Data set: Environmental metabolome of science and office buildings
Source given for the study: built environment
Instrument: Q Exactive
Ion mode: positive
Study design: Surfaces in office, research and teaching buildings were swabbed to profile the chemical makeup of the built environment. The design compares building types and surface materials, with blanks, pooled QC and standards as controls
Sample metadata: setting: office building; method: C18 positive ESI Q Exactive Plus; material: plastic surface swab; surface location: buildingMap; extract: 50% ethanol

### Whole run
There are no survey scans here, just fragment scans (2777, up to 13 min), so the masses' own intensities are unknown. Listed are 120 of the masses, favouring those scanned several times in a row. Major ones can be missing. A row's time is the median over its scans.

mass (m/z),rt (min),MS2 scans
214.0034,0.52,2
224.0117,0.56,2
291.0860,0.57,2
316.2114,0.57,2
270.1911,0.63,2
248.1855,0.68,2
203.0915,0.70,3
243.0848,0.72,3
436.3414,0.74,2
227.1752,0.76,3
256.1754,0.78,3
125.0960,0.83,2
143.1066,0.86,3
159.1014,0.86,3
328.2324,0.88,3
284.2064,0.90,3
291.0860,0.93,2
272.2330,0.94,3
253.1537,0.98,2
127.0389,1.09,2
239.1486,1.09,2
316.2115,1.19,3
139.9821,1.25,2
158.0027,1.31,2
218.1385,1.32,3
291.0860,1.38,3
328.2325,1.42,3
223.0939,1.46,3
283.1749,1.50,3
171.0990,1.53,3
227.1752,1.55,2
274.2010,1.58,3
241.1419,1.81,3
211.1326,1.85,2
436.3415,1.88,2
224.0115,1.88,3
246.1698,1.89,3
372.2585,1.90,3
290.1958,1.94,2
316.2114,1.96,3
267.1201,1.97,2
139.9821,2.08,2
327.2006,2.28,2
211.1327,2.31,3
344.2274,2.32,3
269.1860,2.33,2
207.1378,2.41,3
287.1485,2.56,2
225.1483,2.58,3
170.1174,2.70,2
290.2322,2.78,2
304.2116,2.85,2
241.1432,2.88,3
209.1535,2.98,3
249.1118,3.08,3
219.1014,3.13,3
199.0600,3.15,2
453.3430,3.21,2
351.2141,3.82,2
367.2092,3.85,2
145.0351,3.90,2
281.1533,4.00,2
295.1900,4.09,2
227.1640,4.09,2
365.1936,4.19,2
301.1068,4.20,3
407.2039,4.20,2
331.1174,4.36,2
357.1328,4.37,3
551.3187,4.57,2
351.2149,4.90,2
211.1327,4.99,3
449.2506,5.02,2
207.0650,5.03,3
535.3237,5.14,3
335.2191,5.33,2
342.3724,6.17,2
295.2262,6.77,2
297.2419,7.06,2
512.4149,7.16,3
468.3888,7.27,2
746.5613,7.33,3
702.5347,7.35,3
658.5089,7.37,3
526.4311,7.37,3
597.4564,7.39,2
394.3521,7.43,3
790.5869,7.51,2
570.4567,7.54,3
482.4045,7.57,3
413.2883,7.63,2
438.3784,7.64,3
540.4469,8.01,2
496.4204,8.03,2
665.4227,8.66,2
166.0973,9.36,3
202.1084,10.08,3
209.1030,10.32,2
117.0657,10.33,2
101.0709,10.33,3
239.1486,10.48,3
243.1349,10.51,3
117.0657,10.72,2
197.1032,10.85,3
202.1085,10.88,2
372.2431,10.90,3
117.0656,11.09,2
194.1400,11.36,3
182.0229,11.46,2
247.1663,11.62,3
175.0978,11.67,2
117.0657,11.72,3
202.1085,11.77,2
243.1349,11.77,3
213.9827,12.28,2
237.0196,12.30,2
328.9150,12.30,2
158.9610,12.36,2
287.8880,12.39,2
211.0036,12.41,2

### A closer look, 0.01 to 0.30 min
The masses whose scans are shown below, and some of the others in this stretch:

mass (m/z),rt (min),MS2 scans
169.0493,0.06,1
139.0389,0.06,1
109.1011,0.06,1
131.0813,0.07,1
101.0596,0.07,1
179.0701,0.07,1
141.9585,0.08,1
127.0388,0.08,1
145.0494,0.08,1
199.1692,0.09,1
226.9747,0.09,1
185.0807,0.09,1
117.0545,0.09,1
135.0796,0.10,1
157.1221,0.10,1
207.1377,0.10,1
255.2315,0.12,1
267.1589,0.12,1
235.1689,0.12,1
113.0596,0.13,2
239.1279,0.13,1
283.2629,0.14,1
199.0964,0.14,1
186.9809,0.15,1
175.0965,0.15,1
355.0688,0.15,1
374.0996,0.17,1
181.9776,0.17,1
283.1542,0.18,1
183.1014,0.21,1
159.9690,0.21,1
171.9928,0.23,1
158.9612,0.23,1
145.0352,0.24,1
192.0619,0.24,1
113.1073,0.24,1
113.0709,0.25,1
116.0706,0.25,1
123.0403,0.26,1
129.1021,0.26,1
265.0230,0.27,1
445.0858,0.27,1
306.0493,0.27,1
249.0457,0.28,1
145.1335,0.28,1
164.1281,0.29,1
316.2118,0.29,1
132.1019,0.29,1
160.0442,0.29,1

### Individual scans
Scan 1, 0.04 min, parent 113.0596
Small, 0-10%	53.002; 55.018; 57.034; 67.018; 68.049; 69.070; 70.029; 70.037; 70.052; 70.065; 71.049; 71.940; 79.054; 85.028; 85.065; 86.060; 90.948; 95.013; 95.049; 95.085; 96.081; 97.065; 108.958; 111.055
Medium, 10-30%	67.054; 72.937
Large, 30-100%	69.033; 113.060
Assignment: Composition C6H9O2+; not identified further. Estimated probability 1.00.
Ranked candidates for C6H10O3 [M+H-H2O]+: (Hydroxyethyl)methacrylate, C=C(C)C(=O)OCCO 0.14 | other 0.86
Annotated peaks: 57.034 C3H5O+ (C3H4O lost) | 67.054 C5H7+ (CH2O2 lost) | 69.033 C4H5O+ (C2H4O lost) | 69.070 C5H9+ (CO2 lost) | 71.049 C4H7O+ (C2H2O lost) | 85.028 C4H5O2+ (C2H4 lost) | 85.065 C5H9O+ (CO lost) | 95.049 C6H7O+ (H2O lost) | 113.060 C6H9O2+ precursor

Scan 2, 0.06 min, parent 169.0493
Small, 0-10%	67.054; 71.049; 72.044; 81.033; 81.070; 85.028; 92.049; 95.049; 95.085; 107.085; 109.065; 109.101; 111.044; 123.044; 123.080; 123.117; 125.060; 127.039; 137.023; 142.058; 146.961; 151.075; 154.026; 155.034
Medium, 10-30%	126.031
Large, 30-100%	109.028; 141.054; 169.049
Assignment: Likely formula C8H8O4 ([M+H]+, ion C8H9O4+). Estimated probability 0.80.
Annotated peaks: 81.033 C5H5O+ (C3H4O3 lost) | 81.070 C6H9+ (C2O4 lost) | 109.028 C6H5O2+ (C2H4O2 lost) | 111.044 C6H7O2+ (C2H2O2 lost) | 125.060 C7H9O2+ (CO2 lost) | 126.031 C6H6O3+• | 141.054 C7H9O3+ (CO lost) | 169.049 C8H9O4+ precursor

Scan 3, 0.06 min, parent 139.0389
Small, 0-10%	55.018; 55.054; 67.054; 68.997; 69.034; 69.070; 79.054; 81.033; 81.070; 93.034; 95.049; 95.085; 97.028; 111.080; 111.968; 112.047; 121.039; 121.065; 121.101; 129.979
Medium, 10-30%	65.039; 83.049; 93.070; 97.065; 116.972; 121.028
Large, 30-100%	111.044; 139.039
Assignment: Likely formula C7H6O3 ([M+H]+, ion C7H7O3+). Estimated probability 0.94.
Ranked candidates for C7H6O3 [M+H]+: COC1=CC(=O)C=CC1=O 0.13 | 4-methoxycyclohexa-3,5-diene-1,2-dione, COC1=CC(=O)C(=O)C=C1 0.09 | 3-methoxy-[1,2]benzoquinone, COC1=CC=CC(=O)C1=O 0.07 | 2-hydroxy-5-methylcyclohexa-2,5-diene-1,4-dione, CC1=CC(=O)C(O)=CC1=O 0.05 | 4-(hydroxymethyl)cyclohexa-3,5-diene-1,2-dione, O=C1C=CC(CO)=CC1=O 0.04 | other 0.62
Annotated peaks: 55.018 C3H3O+ (C4H4O2 lost) | 55.054 C4H7+ (C3O3 lost) | 65.039 C5H5+ (C2H2O3 lost) | 67.054 C5H7+ (C2O3 lost) | 68.997 C3HO2+ (C4H6O lost) | 69.034 C4H5O+ (C3H2O2 lost) | 81.033 C5H5O+ (C2H2O2 lost) | 83.049 C5H7O+ (C2O2 lost) | 95.049 C6H7O+ (CO2 lost) | 97.028 C5H5O2+ (C2H2O lost) | 111.044 C6H7O2+ (CO lost) | 121.028 C7H5O2+ (H2O lost) | 139.039 C7H7O3+ precursor

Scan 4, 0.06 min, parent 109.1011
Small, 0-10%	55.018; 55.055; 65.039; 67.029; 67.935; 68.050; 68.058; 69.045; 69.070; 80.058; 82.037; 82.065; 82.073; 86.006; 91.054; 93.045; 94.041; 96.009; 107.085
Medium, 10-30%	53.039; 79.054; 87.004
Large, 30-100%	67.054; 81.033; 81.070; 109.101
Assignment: Composition C8H13+; not identified further. Estimated probability 1.00.
Annotated peaks: 53.039 C4H5+ (C4H8 lost) | 55.055 C4H7+ (C4H6 lost) | 67.054 C5H7+ (C3H6 lost) | 79.054 C6H7+ (C2H6 lost) | 81.070 C6H9+ (C2H4 lost) | 109.101 C8H13+ precursor

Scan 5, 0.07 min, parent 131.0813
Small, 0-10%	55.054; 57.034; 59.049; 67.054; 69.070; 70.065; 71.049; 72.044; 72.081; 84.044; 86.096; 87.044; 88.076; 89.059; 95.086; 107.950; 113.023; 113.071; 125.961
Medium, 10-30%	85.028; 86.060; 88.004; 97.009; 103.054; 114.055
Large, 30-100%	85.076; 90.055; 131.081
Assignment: Composition C5H11N2O2+; not identified further. Estimated probability 1.00.
Annotated peaks: 55.054 C4H7+ (CH4N2O2 lost) | 57.034 C3H5O+ (C2H6N2O lost) | 59.049 C3H7O+ (C2H4N2O lost) | 70.065 C4H8N+ (CH3NO2 lost) | 71.049 C4H7O+ (CH4N2O lost) | 72.044 C3H6NO+ (C2H5NO lost) | 72.081 C4H10N+ (CHNO2 lost) | 84.044 C4H6NO+ (CH5NO lost) | 85.028 C4H5O2+ (CH6N2 lost) | 85.076 C4H9N2+ (CH2O2 lost) | 86.060 C4H8NO+ (CH3NO lost) | 87.044 C4H7O2+ (CH4N2 lost) | 88.076 C4H10NO+ (HNCO lost) | 89.059 C4H9O2+ (CH2N2 lost) | 90.055 C3H8NO2+ (C2H3N lost) | 113.071 C5H9N2O+ (H2O lost) | 114.055 C5H8NO2+ (NH3 lost) | 131.081 C5H11N2O2+ precursor

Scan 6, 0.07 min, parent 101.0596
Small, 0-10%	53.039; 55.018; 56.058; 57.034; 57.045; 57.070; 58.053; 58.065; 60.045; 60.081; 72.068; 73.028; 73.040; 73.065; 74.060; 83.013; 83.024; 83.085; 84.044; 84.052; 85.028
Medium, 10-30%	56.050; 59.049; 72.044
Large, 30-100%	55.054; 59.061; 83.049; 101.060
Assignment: Likely formula C5H8O2 ([M+H]+, ion C5H9O2+). Estimated probability 0.92.
Ranked candidates for C5H8O2 [M+H]+: 5-valerolactone, O=C1CCCCO1 0.24 | pent-2-enoic acid, CCC=CC(=O)O 0.11 | 4-ethyloxetan-2-one, CCC1CC(=O)O1 0.03 | Cyclobutanecarboxylic acid, O=C(O)C1CCC1 0.03 | other 0.59
Annotated peaks: 55.018 C3H3O+ (C2H6O lost) | 55.054 C4H7+ (CH2O2 lost) | 59.049 C3H7O+ (C2H2O lost) | 83.049 C5H7O+ (H2O lost) | 101.060 C5H9O2+ precursor

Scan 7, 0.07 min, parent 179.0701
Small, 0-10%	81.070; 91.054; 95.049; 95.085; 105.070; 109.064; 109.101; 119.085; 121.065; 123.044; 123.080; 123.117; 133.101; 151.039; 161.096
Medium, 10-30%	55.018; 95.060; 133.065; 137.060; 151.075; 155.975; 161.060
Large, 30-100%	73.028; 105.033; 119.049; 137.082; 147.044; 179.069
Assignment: Composition C10H11O3+; not identified further. Estimated probability 1.00.
Annotated peaks: 55.018 C3H3O+ (C7H8O2 lost) | 73.028 C3H5O2+ (C7H6O lost) | 81.070 C6H9+ (C4H2O3 lost) | 91.054 C7H7+ (C3H4O3 lost) | 95.049 C6H7O+ (C4H4O2 lost) | 95.085 C7H11+ (C3O3 lost) | 105.033 C7H5O+ (C3H6O2 lost) | 105.070 C8H9+ (C2H2O3 lost) | 109.064 C7H9O+ (C3H2O2 lost) | 119.049 C8H7O+ (C2H4O2 lost) | 121.065 C8H9O+ (C2H2O2 lost) | 123.044 C7H7O2+ (C3H4O lost) | 123.080 C8H11O+ (C2O2 lost) | 133.065 C9H9O+ (CH2O2 lost) | 137.060 C8H9O2+ (C2H2O lost) | 147.044 C9H7O2+ (CH4O lost) | 151.039 C8H7O3+ (C2H4 lost) | 151.075 C9H11O2+ (CO lost) | 161.060 C10H9O2+ (H2O lost) | 179.069 C10H11O3+ precursor

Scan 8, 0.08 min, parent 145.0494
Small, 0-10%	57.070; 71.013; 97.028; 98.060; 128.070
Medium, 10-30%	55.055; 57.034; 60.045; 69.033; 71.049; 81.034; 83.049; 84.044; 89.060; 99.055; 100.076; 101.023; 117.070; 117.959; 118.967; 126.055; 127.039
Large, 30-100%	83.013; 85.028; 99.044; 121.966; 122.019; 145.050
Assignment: Composition C6H9O4+; not identified further. Estimated probability 1.00.
Annotated peaks: 55.055 C4H7+ (C2H2O4 lost) | 57.034 C3H5O+ (C3H4O3 lost) | 57.070 C4H9+ (C2O4 lost) | 69.033 C4H5O+ (C2H4O3 lost) | 71.013 C3H3O2+ (C3H6O2 lost) | 71.049 C4H7O+ (C2H2O3 lost) | 81.034 C5H5O+ (CH2O2 + H2O lost) | 83.013 C4H3O2+ (C2H6O2 lost) | 83.049 C5H7O+ (CH2O3 lost) | 85.028 C4H5O2+ (C2H4O2 lost) | 89.060 C4H9O2+ (C2O2 lost) | 97.028 C5H5O2+ (CH4O2 lost) | 99.044 C5H7O2+ (CH2O2 lost) | 101.023 C4H5O3+ (C2H4O lost) | 127.039 C6H7O3+ (H2O lost) | 145.050 C6H9O4+ precursor

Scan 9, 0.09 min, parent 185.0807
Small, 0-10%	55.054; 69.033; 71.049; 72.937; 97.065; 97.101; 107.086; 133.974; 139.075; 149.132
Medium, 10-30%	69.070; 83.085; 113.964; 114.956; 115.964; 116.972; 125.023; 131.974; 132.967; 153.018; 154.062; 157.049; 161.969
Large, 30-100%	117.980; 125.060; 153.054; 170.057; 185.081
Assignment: Likely formula C9H12O4 ([M+H]+, ion C9H13O4+). Estimated probability 0.98. Likely class: Phenols.
Annotated peaks: 55.054 C4H7+ (C5H6O4 lost) | 69.033 C4H5O+ (C5H8O3 lost) | 69.070 C5H9+ (C4H4O4 lost) | 71.049 C4H7O+ (C5H6O3 lost) | 83.085 C6H11+ (C3H2O4 lost) | 97.065 C6H9O+ (C3H4O3 lost) | 97.101 C7H13+ (C2O4 lost) | 107.086 C8H11+ (CH2O4 lost) | 125.023 C6H5O3+ (C3H8O lost) | 125.060 C7H9O2+ (C2H4O2 lost) | 139.075 C8H11O2+ (CH2O2 lost) | 153.054 C8H9O3+ (CH4O lost) | 154.062 C8H10O3+• | 157.049 C7H9O4+ (C2H4 lost) | 170.057 C8H10O4+• | 185.081 C9H13O4+ precursor

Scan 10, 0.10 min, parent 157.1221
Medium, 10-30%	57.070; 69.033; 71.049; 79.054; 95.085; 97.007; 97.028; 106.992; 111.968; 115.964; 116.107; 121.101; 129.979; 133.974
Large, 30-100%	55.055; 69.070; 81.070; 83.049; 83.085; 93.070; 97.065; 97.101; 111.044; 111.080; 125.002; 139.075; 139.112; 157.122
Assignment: Likely formula C9H16O2 ([M+H]+, ion C9H17O2+). Estimated probability 0.98.
Annotated peaks: 55.055 C4H7+ (C5H10O2 lost) | 57.070 C4H9+ (C5H8O2 lost) | 69.033 C4H5O+ (C5H12O lost) | 69.070 C5H9+ (C4H8O2 lost) | 71.049 C4H7O+ (C5H10O lost) | 79.054 C6H7+ | 81.070 C6H9+ (C3H8O2 lost) | 83.049 C5H7O+ (C4H10O lost) | 83.085 C6H11+ (C3H6O2 lost) | 93.070 C7H9+ | 95.085 C7H11+ (C2H6O2 lost) | 97.065 C6H9O+ (C3H8O lost) | 97.101 C7H13+ (C2H4O2 lost) | 111.080 C7H11O+ (C2H6O lost) | 121.101 C9H13+ (2 H2O lost) | 139.112 C9H15O+ (H2O lost) | 157.122 C9H17O2+ precursor

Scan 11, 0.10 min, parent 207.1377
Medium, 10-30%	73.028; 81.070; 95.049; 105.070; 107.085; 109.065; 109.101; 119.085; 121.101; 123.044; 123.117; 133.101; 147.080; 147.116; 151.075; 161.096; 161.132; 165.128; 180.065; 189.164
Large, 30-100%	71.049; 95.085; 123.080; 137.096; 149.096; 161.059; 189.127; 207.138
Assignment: Composition C13H19O2+; not identified further. Estimated probability 0.99.
Annotated peaks: 71.049 C4H7O+ (C9H12O lost) | 73.028 C3H5O2+ (C10H14 lost) | 81.070 C6H9+ (C7H10O2 lost) | 95.049 C6H7O+ (C7H12O lost) | 95.085 C7H11+ (C6H8O2 lost) | 105.070 C8H9+ (C5H10O2 lost) | 107.085 C8H11+ (C5H8O2 lost) | 109.065 C7H9O+ (C6H10O lost) | 109.101 C8H13+ (C5H6O2 lost) | 119.085 C9H11+ (C4H8O2 lost) | 121.101 C9H13+ (C4H6O2 lost) | 123.044 C7H7O2+ (C6H12 lost) | 123.080 C8H11O+ (C5H8O lost) | 123.117 C9H15+ (C4H4O2 lost) | 133.101 C10H13+ (C3H6O2 lost) | 137.096 C9H13O+ (C4H6O lost) | 147.080 C10H11O+ (C3H8O lost) | 147.116 C11H15+ (C2H4O2 lost) | 149.096 C10H13O+ (C3H6O lost) | 151.075 C9H11O2+ (C4H8 lost) | 161.096 C11H13O+ (C2H6O lost) | 161.132 C12H17+ (CH2O2 lost) | 165.128 C11H17O+ (C2H2O lost) | 189.127 C13H17O+ (H2O lost) | 207.138 C13H19O2+ precursor

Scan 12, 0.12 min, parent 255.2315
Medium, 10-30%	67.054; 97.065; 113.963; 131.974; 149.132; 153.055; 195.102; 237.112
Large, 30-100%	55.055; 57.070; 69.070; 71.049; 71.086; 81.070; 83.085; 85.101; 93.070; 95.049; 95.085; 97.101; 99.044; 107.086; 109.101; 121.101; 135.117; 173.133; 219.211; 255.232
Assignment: Composition C16H31O2+; not identified further. Estimated probability 1.00.
Annotated peaks: 55.055 C4H7+ | 57.070 C4H9+ (C12H22O2 lost) | 67.054 C5H7+ (C11H24O2 lost) | 69.070 C5H9+ (C11H22O2 lost) | 71.049 C4H7O+ (C12H24O lost) | 71.086 C5H11+ (C11H20O2 lost) | 81.070 C6H9+ (C10H22O2 lost) | 83.085 C6H11+ (C10H20O2 lost) | 85.101 C6H13+ (C10H18O2 lost) | 93.070 C7H9+ | 95.049 C6H7O+ | 95.085 C7H11+ (C9H20O2 lost) | 97.065 C6H9O+ (C10H22O lost) | 97.101 C7H13+ (C9H18O2 lost) | 99.044 C5H7O2+ (C11H24 lost) | 107.086 C8H11+ | 109.101 C8H13+ (C8H18O2 lost) | 121.101 C9H13+ | 135.117 C10H15+ | 219.211 C16H27+ (2 H2O lost) | 255.232 C16H31O2+ precursor

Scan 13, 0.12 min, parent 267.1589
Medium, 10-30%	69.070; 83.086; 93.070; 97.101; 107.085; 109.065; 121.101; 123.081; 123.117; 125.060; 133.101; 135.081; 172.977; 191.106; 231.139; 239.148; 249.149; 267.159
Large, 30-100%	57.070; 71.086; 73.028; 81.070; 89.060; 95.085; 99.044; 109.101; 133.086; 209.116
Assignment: Composition C15H23O4+; not identified further. Estimated probability 0.99.
Annotated peaks: 57.070 C4H9+ | 69.070 C5H9+ (C10H14O4 lost) | 71.086 C5H11+ (C10H12O4 lost) | 73.028 C3H5O2+ (C12H18O2 lost) | 81.070 C6H9+ (C9H14O4 lost) | 83.086 C6H11+ (C9H12O4 lost) | 93.070 C7H9+ (C8H14O4 lost) | 95.085 C7H11+ (C8H12O4 lost) | 97.101 C7H13+ (C8H10O4 lost) | 99.044 C5H7O2+ (C10H16O2 lost) | 107.085 C8H11+ (C7H12O4 lost) | 109.065 C7H9O+ (C8H14O3 lost) | 109.101 C8H13+ (C7H10O4 lost) | 121.101 C9H13+ (C6H10O4 lost) | 123.081 C8H11O+ (C7H12O3 lost) | 123.117 C9H15+ (C6H8O4 lost) | 125.060 C7H9O2+ (C8H14O2 lost) | 133.101 C10H13+ (C5H10O4 lost) | 135.081 C9H11O+ (C6H12O3 lost) | 191.106 C12H15O2+ (C3H8O2 lost) | 209.116 C12H17O3+ (C3H6O lost) | 249.149 C15H21O3+ (H2O lost) | 267.159 C15H23O4+ precursor

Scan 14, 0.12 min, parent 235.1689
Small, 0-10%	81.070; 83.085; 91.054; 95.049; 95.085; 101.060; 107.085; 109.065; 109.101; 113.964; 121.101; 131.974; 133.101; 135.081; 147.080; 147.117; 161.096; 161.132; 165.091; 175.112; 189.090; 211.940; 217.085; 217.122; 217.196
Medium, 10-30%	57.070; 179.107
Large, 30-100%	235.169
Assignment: Likely formula C15H22O2 ([M+H]+, ion C15H23O2+). Estimated probability 0.91.
Ranked candidates for C15H22O2 [M+H]+: 3,5-Ditert-butyl-4-hydroxybenzaldehyde, CC(C)(C)c1cc(C=O)cc(C(C)(C)C)c1O 0.10 | 3,5-Di-tert-butylsalicylaldehyde, CC(C)(C)c1cc(C=O)c(O)c(C(C)(C)C)c1 0.10 | 3,5-Di-tert-butylbenzoic acid, CC(C)(C)c1cc(C(=O)O)cc(C(C)(C)C)c1 0.04 | other 0.76
Annotated peaks: 57.070 C4H9+ (C11H14O2 lost) | 81.070 C6H9+ (C9H14O2 lost) | 83.085 C6H11+ (C9H12O2 lost) | 91.054 C7H7+ (C8H16O2 lost) | 95.049 C6H7O+ (C9H16O lost) | 95.085 C7H11+ (C8H12O2 lost) | 101.060 C5H9O2+ (C10H14 lost) | 107.085 C8H11+ (C7H12O2 lost) | 109.065 C7H9O+ (C8H14O lost) | 109.101 C8H13+ (C7H10O2 lost) | 121.101 C9H13+ (C6H10O2 lost) | 133.101 C10H13+ (C5H10O2 lost) | 135.081 C9H11O+ (C6H12O lost) | 147.080 C10H11O+ (C5H12O lost) | 147.117 C11H15+ (C4H8O2 lost) | 161.096 C11H13O+ (C4H10O lost) | 161.132 C12H17+ (C3H6O2 lost) | 165.091 C10H13O2+ (C5H10 lost) | 175.112 C12H15O+ (C3H8O lost) | 179.107 C11H15O2+ (C4H8 lost) | 235.169 C15H23O2+ precursor

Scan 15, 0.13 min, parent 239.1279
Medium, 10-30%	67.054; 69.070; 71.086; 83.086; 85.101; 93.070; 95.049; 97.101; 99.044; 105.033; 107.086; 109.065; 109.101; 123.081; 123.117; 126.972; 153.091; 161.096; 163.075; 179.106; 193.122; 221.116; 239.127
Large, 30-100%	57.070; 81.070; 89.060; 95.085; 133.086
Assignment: Likely formula C13H18O4 ([M+H]+, ion C13H19O4+). Estimated probability 0.93.
Annotated peaks: 57.070 C4H9+ (C9H10O4 lost) | 67.054 C5H7+ (C8H12O4 lost) | 69.070 C5H9+ (C8H10O4 lost) | 71.086 C5H11+ (C8H8O4 lost) | 81.070 C6H9+ (C7H10O4 lost) | 83.086 C6H11+ (C7H8O4 lost) | 85.101 C6H13+ (C7H6O4 lost) | 89.060 C4H9O2+ (C9H10O2 lost) | 93.070 C7H9+ (C6H10O4 lost) | 95.049 C6H7O+ (C7H12O3 lost) | 95.085 C7H11+ (C6H8O4 lost) | 97.101 C7H13+ (C6H6O4 lost) | 99.044 C5H7O2+ (C8H12O2 lost) | 105.033 C7H5O+ (C6H14O3 lost) | 107.086 C8H11+ (C5H8O4 lost) | 109.065 C7H9O+ (C6H10O3 lost) | 109.101 C8H13+ (C5H6O4 lost) | 123.081 C8H11O+ (C5H8O3 lost) | 123.117 C9H15+ (C4H4O4 lost) | 133.086 C6H13O3+ (C7H6O lost) | 153.091 C9H13O2+ (C4H6O2 lost) | 161.096 C11H13O+ (C2H6O3 lost) | 163.075 C10H11O2+ (C3H8O2 lost) | 179.106 C11H15O2+ (C2H4O2 lost) | 193.122 C12H17O2+ (CH2O2 lost) | 221.116 C13H17O3+ (H2O lost) | 239.127 C13H19O4+ precursor

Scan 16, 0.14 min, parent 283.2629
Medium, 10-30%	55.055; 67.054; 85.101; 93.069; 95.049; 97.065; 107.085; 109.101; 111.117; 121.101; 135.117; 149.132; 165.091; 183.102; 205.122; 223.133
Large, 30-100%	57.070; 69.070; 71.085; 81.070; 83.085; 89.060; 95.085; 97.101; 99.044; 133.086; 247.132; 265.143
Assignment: Likely formula C18H34O2 ([M+H]+, ion C18H35O2+). Estimated probability 0.87.
Annotated peaks: 55.055 C4H7+ | 57.070 C4H9+ | 67.054 C5H7+ | 69.070 C5H9+ | 71.085 C5H11+ | 81.070 C6H9+ | 83.085 C6H11+ | 85.101 C6H13+ (C12H22O2 lost) | 93.069 C7H9+ | 95.049 C6H7O+ | 95.085 C7H11+ (C11H24O2 lost) | 97.065 C6H9O+ (C12H26O lost) | 97.101 C7H13+ (C11H22O2 lost) | 99.044 C5H7O2+ (C13H28 lost) | 107.085 C8H11+ | 109.101 C8H13+ (C10H22O2 lost) | 111.117 C8H15+ (C10H20O2 lost) | 121.101 C9H13+ | 135.117 C10H15+ | 149.132 C11H17+

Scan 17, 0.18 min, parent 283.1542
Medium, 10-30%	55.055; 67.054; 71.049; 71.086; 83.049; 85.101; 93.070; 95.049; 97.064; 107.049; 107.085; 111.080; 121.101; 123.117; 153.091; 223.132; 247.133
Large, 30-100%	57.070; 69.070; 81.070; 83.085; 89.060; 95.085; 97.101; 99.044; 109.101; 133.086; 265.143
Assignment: Composition C15H23O5+; not identified further. Estimated probability 1.00.
Annotated peaks: 55.055 C4H7+ | 57.070 C4H9+ | 67.054 C5H7+ | 69.070 C5H9+ | 71.049 C4H7O+ | 71.086 C5H11+ | 81.070 C6H9+ | 83.049 C5H7O+ | 83.085 C6H11+ | 85.101 C6H13+ (C9H10O5 lost) | 89.060 C4H9O2+ (C11H14O3 lost) | 93.070 C7H9+ (C8H14O5 lost) | 95.049 C6H7O+ (C9H16O4 lost) | 95.085 C7H11+ (C8H12O5 lost) | 97.064 C6H9O+ (C9H14O4 lost) | 97.101 C7H13+ (C8H10O5 lost) | 99.044 C5H7O2+ (C10H16O3 lost) | 107.049 C7H7O+ (C8H16O4 lost) | 107.085 C8H11+ (C7H12O5 lost) | 109.101 C8H13+ (C7H10O5 lost) | 111.080 C7H11O+ (C8H12O4 lost) | 121.101 C9H13+ (C6H10O5 lost) | 123.117 C9H15+ (C6H8O5 lost) | 133.086 C6H13O3+ (C9H10O2 lost) | 153.091 C9H13O2+ (C6H10O3 lost) | 223.132 C13H19O3+ (C2H4O2 lost) | 247.133 C15H19O3+ (2 H2O lost) | 265.143 C15H21O4+ (H2O lost)

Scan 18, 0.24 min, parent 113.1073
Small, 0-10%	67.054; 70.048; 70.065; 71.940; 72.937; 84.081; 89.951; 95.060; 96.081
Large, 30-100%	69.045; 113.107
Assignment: Likely formula C6H12N2 ([M+H]+, ion C6H13N2+). Estimated probability 0.91.
Annotated peaks: 69.045 C3H5N2+ (C3H8 lost) | 113.107 C6H13N2+ precursor

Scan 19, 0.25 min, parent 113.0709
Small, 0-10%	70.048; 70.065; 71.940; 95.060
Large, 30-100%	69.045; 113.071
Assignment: Likely formula C5H8N2O ([M+H]+, ion C5H9N2O+). Estimated probability 0.91.
Ranked candidates for C5H8N2O [M+H]+: OCCn1ccnc1 0.37 | 2-pyrazol-1-ylethanol, OCCn1cccn1 0.06 | 1-(4,5-dihydro-1H-imidazol-5-yl)ethanone, CC(=O)C1CN=CN1 0.04 | other 0.53
Annotated peaks: 69.045 C3H5N2+ (C2H4O lost) | 113.071 C5H9N2O+ precursor

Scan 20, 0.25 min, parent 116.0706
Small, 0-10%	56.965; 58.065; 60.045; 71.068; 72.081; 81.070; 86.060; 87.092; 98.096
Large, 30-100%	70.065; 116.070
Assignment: Best structure, with high confidence: Proline, O=C(O)C1CCCN1 (C5H9NO2, [M+H]+). Estimated probability 0.91. Likely class: Carboxylic acids and derivatives.
Ranked candidates for C5H9NO2 [M+H]+: Proline, O=C(O)C1CCCN1 0.91 | other 0.09
Annotated peaks: 70.065 C4H8N+ pyrrolinium (proline/pyrrolidine immonium) | 116.070 C5H10NO2+ precursor

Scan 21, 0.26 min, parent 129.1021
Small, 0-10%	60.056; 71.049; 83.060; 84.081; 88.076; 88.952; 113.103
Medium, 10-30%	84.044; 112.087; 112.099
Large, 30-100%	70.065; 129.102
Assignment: Composition C6H13N2O+; not identified further. Estimated probability 1.00.
Annotated peaks: 70.065 C4H8N+ (C2H5NO lost) | 71.049 C4H7O+ (C2H6N2 lost) | 83.060 C4H7N2+ (C2H6O lost) | 84.044 C4H6NO+ (C2H7N lost) | 84.081 C5H10N+ (CH3NO lost) | 129.102 C6H13N2O+ precursor

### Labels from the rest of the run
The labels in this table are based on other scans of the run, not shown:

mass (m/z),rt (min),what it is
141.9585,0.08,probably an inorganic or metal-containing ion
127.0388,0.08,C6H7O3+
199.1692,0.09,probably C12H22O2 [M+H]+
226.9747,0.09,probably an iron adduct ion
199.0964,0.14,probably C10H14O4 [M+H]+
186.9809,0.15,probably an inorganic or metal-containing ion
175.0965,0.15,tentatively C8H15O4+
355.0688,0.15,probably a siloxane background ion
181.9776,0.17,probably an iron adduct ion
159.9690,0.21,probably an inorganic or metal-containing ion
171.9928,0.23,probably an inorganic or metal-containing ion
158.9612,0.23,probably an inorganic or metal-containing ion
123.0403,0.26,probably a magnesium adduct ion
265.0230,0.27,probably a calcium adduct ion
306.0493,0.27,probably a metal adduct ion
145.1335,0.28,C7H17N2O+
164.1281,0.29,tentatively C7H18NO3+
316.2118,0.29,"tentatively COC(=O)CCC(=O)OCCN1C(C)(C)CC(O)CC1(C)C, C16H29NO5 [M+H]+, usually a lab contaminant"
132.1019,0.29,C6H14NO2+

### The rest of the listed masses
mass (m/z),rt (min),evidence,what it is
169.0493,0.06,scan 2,probably C8H8O4 [M+H]+
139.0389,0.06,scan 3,probably C7H6O3 [M+H]+
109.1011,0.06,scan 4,C8H13+
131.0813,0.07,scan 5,C5H11N2O2+
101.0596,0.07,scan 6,probably C5H8O2 [M+H]+
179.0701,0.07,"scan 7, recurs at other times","C10H11O3+ (perhaps background, or a peak's tail)"
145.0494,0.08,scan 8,C6H9O4+
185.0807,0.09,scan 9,probably C9H12O4 [M+H]+
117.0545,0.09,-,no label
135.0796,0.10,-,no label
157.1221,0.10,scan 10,probably C9H16O2 [M+H]+
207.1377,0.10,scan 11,C13H19O2+
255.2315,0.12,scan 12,C16H31O2+
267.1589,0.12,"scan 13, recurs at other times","C15H23O4+ (perhaps background, or a peak's tail)"
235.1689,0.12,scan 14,probably C15H22O2 [M+H]+
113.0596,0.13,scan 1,C6H9O2+
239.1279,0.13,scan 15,probably C13H18O4 [M+H]+
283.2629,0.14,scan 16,probably C18H34O2 [M+H]+
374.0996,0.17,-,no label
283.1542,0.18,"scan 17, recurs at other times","C15H23O5+ (perhaps background, or a peak's tail)"
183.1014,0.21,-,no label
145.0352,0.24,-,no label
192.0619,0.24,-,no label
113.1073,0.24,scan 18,probably C6H12N2 [M+H]+
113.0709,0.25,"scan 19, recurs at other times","probably C5H8N2O [M+H]+ (perhaps background, or a peak's tail)"
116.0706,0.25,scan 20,"Proline, C5H9NO2 [M+H]+"
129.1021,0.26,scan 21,C6H13N2O+
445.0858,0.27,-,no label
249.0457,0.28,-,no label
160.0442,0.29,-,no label